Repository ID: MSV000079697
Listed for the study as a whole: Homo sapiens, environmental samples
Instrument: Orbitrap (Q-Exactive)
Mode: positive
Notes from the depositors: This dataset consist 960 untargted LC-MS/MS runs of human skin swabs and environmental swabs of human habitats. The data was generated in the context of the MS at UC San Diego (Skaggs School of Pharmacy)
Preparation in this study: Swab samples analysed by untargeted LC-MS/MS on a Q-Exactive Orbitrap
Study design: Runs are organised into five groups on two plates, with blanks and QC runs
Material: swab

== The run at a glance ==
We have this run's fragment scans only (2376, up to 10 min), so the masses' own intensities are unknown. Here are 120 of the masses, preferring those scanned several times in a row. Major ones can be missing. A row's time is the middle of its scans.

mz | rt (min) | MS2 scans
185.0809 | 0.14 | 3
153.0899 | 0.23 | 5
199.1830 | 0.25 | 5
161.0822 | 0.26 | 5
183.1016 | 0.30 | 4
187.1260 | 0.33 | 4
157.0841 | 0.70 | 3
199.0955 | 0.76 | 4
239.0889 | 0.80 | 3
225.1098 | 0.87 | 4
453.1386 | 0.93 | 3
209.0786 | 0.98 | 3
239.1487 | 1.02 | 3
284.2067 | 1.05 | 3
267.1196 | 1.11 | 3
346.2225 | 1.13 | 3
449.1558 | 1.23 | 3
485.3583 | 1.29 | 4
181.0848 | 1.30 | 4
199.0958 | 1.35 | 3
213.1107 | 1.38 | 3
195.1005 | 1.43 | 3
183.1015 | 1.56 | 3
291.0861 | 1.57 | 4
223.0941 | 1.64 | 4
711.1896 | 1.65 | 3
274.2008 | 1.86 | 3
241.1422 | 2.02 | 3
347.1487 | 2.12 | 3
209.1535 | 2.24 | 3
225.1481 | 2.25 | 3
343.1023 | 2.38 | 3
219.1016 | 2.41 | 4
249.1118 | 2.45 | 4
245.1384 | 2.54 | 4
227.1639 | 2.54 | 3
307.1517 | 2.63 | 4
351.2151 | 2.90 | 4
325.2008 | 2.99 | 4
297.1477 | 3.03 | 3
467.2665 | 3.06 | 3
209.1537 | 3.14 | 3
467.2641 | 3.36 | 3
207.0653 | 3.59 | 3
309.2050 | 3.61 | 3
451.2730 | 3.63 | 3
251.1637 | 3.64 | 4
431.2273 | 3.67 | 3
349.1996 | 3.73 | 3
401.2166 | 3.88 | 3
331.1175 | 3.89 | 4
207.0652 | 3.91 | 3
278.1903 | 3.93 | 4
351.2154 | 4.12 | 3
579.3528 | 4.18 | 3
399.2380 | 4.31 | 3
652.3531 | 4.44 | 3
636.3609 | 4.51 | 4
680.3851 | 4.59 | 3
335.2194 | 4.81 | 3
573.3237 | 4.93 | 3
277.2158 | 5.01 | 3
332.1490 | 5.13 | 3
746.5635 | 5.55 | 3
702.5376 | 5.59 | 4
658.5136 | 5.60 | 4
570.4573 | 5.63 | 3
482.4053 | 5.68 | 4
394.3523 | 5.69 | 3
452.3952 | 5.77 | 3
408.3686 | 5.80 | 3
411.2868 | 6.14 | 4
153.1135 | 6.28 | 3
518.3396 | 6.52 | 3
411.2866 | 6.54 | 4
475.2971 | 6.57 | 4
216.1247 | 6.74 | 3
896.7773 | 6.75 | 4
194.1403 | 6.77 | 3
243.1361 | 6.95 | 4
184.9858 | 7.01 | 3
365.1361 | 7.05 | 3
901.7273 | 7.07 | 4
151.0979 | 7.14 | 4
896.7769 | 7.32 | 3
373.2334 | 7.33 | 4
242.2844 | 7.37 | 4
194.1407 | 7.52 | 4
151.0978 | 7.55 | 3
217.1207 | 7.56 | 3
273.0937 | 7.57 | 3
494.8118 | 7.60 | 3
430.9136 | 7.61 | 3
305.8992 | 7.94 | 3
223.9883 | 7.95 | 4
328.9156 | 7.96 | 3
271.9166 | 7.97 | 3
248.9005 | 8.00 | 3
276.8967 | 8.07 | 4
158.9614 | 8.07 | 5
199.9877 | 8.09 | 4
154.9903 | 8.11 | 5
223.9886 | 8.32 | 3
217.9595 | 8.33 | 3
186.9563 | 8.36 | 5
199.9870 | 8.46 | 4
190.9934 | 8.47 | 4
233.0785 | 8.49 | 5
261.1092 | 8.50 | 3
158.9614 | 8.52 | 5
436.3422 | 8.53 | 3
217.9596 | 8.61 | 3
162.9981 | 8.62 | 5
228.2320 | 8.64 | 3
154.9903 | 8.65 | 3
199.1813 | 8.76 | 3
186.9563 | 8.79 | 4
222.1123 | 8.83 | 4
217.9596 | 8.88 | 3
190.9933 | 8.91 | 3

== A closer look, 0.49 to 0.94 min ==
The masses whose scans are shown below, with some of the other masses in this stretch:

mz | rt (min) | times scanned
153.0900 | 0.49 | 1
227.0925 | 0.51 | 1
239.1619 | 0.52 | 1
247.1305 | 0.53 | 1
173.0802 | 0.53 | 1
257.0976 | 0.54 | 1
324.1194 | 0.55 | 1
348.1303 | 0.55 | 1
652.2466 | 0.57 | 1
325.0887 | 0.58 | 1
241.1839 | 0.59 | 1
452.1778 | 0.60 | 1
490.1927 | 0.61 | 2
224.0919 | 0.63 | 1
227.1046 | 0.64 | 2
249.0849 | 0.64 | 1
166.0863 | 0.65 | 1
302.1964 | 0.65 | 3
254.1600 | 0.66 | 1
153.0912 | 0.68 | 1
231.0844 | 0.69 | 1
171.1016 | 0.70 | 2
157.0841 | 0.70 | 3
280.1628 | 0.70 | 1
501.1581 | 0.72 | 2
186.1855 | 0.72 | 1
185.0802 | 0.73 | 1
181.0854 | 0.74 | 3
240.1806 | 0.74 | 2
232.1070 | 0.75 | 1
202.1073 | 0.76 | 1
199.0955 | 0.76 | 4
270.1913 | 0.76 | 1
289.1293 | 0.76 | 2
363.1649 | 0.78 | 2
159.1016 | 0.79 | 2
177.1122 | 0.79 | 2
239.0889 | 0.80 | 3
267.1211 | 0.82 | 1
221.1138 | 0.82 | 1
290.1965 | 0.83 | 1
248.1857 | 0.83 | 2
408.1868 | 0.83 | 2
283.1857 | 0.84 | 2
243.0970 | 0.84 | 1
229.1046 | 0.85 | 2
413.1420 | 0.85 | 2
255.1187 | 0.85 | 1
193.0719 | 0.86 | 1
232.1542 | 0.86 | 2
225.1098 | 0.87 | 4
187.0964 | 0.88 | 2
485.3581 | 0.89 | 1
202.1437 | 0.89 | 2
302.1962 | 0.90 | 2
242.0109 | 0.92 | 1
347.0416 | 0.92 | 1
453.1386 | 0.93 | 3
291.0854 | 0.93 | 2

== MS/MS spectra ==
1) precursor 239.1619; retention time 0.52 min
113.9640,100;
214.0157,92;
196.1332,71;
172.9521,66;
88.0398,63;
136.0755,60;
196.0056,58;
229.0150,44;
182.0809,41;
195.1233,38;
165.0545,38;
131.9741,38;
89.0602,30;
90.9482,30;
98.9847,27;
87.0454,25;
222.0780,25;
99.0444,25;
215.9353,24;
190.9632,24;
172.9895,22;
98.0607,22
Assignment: Fragments with one fitting formula: 89.0602 C4H9O2+. Often a marker: 89.0602 (polyethylene glycol unit); isomers are possible. No formula scored well. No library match.

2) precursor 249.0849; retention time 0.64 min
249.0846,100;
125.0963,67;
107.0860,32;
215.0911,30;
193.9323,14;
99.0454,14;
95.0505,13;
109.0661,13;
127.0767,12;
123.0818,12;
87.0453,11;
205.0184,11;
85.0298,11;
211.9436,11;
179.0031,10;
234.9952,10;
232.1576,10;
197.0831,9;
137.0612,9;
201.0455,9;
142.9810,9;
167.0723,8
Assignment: The ion is C10H14N2NaO4+. This ion alone may not settle the call.

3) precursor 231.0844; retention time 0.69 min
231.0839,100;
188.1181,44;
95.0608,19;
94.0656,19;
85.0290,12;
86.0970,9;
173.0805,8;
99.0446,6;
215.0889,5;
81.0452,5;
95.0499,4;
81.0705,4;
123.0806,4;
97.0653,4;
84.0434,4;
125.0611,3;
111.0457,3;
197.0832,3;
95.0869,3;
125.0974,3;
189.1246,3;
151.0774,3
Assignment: Fragments with one fitting formula: 95.0608 C5H7N2+, 95.0499 C6H7O+, 94.0656 C6H8N+, 81.0705 C6H9+, 81.0452 C4H5N2+. No formula scored well. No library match.

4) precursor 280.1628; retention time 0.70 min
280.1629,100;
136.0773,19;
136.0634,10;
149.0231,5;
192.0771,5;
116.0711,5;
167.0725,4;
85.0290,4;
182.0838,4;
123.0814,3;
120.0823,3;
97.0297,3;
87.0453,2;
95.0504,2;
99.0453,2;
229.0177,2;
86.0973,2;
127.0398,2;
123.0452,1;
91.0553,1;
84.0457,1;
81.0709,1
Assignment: Ion formula probably C12H23N3NaO3+. This ion alone may not settle the call.

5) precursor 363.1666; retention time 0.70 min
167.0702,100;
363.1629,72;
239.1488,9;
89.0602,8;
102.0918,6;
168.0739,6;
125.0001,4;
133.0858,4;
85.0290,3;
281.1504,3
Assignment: Fragments with one fitting formula: 102.0918 C5H12NO+, 89.0602 C4H9O2+. No formula scored well. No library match.

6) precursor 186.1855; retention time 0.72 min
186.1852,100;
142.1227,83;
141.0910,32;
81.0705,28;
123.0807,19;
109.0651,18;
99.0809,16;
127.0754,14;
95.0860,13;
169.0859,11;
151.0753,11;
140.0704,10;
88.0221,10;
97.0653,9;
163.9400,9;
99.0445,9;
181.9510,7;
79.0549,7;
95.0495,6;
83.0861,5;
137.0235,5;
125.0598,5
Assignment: Reads as inorganic or metal-containing ion. This scan alone may not settle the call.

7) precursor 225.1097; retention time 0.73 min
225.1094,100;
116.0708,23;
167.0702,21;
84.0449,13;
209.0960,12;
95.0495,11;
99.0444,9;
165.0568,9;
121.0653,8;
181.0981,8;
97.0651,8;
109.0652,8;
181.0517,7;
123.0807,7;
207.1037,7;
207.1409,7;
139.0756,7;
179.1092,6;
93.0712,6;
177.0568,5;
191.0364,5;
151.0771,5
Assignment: Ion formula probably C10H18NaO4+. This scan alone may not settle the call.

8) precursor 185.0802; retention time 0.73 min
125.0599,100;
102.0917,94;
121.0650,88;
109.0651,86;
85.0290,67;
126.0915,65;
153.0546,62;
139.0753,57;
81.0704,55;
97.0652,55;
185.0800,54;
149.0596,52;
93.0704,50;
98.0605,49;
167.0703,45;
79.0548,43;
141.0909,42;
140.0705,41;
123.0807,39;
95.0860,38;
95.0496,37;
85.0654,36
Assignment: Neutral losses: CH4O to 153.0546, CH2O2 to 139.0753, C2H4O2 to 125.0599, CH2O2 + H2O to 121.0650. Peaks explained: 125.0599 C7H9O2+, 121.0650 C8H9O+, 109.0651 C7H9O+. Likely formula C9H12O4 ([M+H]+, ion C9H13O4+).
Possible structures for C9H12O4 [M+H]+ (probability):
Vanylglycol, COc1cc(C(O)CO)ccc1O: 0.15
none of these: 0.85

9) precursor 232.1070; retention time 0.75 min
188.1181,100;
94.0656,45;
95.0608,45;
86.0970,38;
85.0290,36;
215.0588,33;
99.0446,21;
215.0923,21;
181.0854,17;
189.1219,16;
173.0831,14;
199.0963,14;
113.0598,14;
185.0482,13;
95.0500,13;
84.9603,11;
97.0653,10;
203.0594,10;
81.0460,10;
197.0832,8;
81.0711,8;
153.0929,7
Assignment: Neutral losses: CO2 to 188.1181. Ion formula probably C12H14N3O2+. This spectrum alone may not be enough to confirm it.

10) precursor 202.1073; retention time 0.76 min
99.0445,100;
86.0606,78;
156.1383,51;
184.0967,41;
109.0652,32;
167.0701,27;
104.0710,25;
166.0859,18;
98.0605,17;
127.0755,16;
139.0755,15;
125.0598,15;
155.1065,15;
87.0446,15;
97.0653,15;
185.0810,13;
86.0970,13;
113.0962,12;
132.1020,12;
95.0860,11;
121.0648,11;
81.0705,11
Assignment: Neutral losses: H2O to 184.0967, H2O + NH3 to 167.0701, 2 H2O to 166.0859, C2H5NO2 to 127.0755. [M+H]+ of C9H15NO4; best candidate, uncertain: 4-(4-oxopentanoylamino)butanoic acid, CC(=O)CCC(=O)NCCCC(=O)O.
Possible structures for C9H15NO4 [M+H]+ (probability):
4-(4-oxopentanoylamino)butanoic acid, CC(=O)CCC(=O)NCCCC(=O)O: 0.62
none of these: 0.38

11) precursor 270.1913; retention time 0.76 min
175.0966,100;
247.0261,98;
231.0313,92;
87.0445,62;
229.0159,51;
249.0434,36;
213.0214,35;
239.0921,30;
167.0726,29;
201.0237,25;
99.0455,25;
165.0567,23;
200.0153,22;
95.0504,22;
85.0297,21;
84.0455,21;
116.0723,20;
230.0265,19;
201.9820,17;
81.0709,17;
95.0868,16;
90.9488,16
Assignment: Ion formula probably C11H28NO6+. This scan alone may not settle the call. Some main peaks are unassigned, so the spectrum may be mixed.

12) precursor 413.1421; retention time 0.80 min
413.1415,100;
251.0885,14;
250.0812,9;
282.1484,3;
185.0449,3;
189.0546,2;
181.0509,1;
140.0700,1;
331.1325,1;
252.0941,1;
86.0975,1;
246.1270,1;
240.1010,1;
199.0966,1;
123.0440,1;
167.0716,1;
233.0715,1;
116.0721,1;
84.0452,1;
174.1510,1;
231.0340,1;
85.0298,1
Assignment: Neutral losses: C6H10O5 to 251.0885. [M+Na]+ of C17H26O10; a weak lead is COc1cc(CC(O)CO)cc(OC)c1OC1OC(CO)C(O)C(O)C1O or something close to it.

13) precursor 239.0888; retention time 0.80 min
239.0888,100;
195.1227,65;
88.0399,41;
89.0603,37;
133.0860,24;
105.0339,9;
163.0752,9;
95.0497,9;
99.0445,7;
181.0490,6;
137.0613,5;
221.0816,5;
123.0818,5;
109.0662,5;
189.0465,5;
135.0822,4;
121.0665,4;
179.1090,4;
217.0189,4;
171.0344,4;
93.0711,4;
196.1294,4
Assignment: The ion is C10H16NaO5+. This scan alone may not settle the call.

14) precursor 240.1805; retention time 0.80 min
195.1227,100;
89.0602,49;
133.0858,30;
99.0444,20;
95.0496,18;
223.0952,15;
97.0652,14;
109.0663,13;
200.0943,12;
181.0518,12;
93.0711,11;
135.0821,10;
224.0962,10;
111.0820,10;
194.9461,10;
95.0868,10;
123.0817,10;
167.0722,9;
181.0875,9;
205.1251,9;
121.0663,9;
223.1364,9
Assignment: Neutral losses: C2H7N to 195.1227. [M+NH4]+ of C10H22O5, probably 3,6,9,12-Tetraoxatetradecan-1-ol, CCOCCOCCOCCOCCO. This scan alone may not settle the call.
Possible structures for C10H22O5 [M+NH4]+ (probability):
3,6,9,12-Tetraoxatetradecan-1-ol, CCOCCOCCOCCOCCO: 0.72
none of these: 0.28

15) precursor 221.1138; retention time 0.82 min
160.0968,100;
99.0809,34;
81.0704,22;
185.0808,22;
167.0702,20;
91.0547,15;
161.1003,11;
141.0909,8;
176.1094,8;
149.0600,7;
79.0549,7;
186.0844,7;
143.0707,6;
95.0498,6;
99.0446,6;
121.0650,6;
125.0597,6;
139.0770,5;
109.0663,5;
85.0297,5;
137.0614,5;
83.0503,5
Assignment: Fragments with one fitting formula: 143.0707 C7H11O3+, 99.0809 C6H11O+, 95.0498 C6H7O+, 81.0704 C6H9+, 79.0549 C6H7+. Tentative formulas, best first: C8H17N2O5+ 0.09. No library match.

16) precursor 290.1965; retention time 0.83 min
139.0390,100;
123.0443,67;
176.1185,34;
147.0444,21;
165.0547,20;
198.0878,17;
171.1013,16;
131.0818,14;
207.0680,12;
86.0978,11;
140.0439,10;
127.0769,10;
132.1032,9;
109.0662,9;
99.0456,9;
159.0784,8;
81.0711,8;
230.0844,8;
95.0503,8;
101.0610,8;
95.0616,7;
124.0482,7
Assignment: No formula scored well. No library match.

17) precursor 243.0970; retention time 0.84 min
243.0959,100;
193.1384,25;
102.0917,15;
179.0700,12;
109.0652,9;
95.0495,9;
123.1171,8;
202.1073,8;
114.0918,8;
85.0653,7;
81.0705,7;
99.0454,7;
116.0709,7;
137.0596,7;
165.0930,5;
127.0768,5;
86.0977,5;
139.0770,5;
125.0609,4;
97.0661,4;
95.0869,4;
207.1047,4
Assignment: Fragments with one fitting formula: 114.0918 C6H12NO+, 109.0652 C7H9O+, 102.0917 C5H12NO+, 95.0495 C6H7O+, 85.0653 C5H9O+. No formula scored well. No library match.

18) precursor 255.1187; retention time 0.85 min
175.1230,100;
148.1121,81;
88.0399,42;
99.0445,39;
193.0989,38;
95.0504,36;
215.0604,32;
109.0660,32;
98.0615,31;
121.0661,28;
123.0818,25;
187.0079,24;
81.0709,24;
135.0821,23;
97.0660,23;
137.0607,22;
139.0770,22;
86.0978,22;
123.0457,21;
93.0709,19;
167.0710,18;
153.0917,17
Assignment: Fragments with one fitting formula: 153.0917 C9H13O2+, 137.0607 C8H9O2+, 93.0709 C7H9+, 88.0399 C3H6NO2+. No formula scored well. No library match.

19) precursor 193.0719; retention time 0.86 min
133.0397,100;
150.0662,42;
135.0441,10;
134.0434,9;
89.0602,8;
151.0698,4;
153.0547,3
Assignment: Neutral losses: HNCO to 150.0662. Likely formula C8H8N4O2 ([M+H]+, ion C8H9N4O2+).

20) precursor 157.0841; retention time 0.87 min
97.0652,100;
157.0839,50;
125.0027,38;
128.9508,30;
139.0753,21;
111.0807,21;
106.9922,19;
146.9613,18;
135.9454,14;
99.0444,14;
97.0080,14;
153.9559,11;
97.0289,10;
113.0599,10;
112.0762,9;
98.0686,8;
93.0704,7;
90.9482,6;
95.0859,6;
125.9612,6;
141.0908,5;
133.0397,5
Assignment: Ion formula probably C6H14NaO3+. This spectrum alone may not be enough to confirm it.

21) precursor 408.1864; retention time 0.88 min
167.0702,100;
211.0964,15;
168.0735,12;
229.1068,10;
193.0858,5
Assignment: Elutes with scan 12, and the two masses fit one molecule, C17H26O10, as [M+Na]+ there and [M+NH4]+ here. [M+NH4]+ of C17H26O10; a weak lead is COc1cc(CC(O)CO)cc(OC)c1OC1OC(CO)C(O)C(O)C1O or something close to it.

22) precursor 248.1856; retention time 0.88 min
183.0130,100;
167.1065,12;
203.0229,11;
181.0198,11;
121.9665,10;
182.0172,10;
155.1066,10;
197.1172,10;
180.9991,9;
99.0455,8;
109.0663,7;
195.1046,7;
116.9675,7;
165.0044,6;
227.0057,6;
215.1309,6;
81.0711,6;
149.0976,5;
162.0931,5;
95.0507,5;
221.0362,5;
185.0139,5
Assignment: Ion formula probably C12H26NO4+. This scan alone may not settle the call. Some main peaks are unassigned, so the spectrum may be mixed.

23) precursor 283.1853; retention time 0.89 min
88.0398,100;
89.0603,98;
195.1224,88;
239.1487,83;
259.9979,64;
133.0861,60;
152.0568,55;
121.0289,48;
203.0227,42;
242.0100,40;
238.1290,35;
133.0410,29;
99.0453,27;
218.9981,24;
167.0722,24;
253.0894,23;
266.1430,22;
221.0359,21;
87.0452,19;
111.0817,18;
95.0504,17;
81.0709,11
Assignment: Neutral losses: C2H7N to 238.1290. Fragments with one fitting formula: 133.0861 C6H13O3+, 89.0603 C4H9O2+. Often a marker: 133.0861 (polyethylene glycol unit), 89.0603 (polyethylene glycol unit); isomers are possible. Tentative formulas, best first: C11H27N2O6+ 0.13. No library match.

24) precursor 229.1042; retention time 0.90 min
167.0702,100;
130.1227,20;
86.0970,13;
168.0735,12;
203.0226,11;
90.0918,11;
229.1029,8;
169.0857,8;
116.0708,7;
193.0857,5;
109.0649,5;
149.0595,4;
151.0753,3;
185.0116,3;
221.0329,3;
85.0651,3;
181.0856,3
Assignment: No formula scored well. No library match.

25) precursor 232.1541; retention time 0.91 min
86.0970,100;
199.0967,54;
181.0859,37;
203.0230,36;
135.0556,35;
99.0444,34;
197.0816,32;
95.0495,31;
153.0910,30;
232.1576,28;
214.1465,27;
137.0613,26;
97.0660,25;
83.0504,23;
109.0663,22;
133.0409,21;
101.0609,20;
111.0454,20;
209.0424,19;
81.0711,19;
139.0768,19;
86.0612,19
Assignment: Neutral losses: C6H10O4 to 86.0970. Assigned ions: 99.0444 C5H7O2+, 95.0495 C6H7O+, 86.0970 C5H12N+. The ion is C11H22NO4+.

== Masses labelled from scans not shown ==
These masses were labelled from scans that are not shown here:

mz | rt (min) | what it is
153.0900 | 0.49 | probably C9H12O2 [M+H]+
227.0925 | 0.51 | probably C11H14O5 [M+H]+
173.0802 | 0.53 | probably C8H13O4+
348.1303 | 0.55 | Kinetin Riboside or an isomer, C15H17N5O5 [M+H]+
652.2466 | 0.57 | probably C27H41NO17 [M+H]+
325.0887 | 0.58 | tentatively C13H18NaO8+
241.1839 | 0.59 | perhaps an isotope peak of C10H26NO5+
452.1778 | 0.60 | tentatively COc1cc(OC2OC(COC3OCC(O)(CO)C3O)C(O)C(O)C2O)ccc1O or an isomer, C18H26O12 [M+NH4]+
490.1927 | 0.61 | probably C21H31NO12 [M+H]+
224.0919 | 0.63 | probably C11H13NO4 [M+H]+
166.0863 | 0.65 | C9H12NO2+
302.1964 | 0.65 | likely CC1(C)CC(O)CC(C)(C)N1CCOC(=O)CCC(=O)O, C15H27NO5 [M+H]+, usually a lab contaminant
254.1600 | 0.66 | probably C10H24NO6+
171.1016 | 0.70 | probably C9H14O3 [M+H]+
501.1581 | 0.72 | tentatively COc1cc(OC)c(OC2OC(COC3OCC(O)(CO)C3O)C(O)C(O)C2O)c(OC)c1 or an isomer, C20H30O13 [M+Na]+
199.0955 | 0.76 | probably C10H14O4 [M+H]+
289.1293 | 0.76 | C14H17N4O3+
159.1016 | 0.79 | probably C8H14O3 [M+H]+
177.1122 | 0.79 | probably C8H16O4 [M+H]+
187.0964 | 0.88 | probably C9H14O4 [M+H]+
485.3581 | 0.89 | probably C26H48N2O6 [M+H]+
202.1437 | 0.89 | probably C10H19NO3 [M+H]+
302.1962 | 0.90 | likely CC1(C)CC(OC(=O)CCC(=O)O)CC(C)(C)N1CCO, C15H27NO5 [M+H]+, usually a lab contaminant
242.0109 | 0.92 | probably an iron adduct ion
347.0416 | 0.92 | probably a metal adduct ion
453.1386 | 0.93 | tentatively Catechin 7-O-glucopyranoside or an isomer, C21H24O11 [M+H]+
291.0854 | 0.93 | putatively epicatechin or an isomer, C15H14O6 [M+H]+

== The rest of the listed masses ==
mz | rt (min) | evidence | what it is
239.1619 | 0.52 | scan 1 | unknown
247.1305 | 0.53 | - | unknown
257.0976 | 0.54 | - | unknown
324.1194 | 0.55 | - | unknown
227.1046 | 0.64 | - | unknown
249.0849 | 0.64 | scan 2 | probably C10H14N2NaO4+
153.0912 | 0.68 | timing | probably [M+H-H2O]+ of the molecule that gives 171.1016 (C9H14O3)
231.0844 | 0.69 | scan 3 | unknown
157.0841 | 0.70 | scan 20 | tentatively C6H14NaO3+
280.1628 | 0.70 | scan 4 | tentatively C12H23N3NaO3+
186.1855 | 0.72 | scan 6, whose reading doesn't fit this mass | unknown
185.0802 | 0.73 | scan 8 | probably C9H12O4 [M+H]+
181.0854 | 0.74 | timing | probably [M+H-H2O]+ of the molecule that gives 199.0955 (C10H14O4)
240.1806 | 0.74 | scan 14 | likely 3,6,9,12-Tetraoxatetradecan-1-ol, C10H22O5 [M+NH4]+, usually a lab contaminant
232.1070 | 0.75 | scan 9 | tentatively C12H14N3O2+
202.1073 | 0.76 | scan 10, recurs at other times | tentatively 4-(4-oxopentanoylamino)butanoic acid, C9H15NO4 [M+H]+ (perhaps background, or a peak's tail)
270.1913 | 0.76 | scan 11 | tentatively C11H28NO6+ (the spectrum may be mixed)
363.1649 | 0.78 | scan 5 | unknown
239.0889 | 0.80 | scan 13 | probably C10H16NaO5+
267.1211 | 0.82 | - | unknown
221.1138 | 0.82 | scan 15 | unknown
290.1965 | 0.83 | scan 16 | unknown
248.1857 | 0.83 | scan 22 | tentatively C12H26NO4+ (the spectrum may be mixed)
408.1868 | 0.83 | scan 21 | tentatively COc1cc(CC(O)CO)cc(OC)c1OC1OC(CO)C(O)C(O)C1O or an isomer, C17H26O10 [M+NH4]+
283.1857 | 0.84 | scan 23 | unknown
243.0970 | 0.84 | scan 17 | unknown
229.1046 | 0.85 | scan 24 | unknown
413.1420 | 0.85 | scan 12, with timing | probably [M+Na]+ of the molecule that gives 408.1868 (tentatively COc1cc(CC(O)CO)cc(OC)c1OC1OC(CO)C(O)C(O)C1O or an isomer)
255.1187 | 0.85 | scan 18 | unknown
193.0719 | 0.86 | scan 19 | probably C8H8N4O2 [M+H]+
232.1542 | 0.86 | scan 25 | probably C11H22NO4+
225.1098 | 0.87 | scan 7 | tentatively C10H18NaO4+

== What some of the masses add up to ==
- At 0.70 min, 2 masses probably come from one molecule, C9H14O3: 171.1016 [M+H]+ and 153.0912 [M+H-H2O]+.
- At 0.76 min, 2 masses probably come from one molecule, C10H14O4: 199.0955 [M+H]+ and 181.0854 [M+H-H2O]+.
- At 0.83 min, 2 masses probably come from one molecule, tentatively COc1cc(CC(O)CO)cc(OC)c1OC1OC(CO)C(O)C(O)C1O or an isomer (C17H26O10): 408.1868 [M+NH4]+ and 413.1420 [M+Na]+.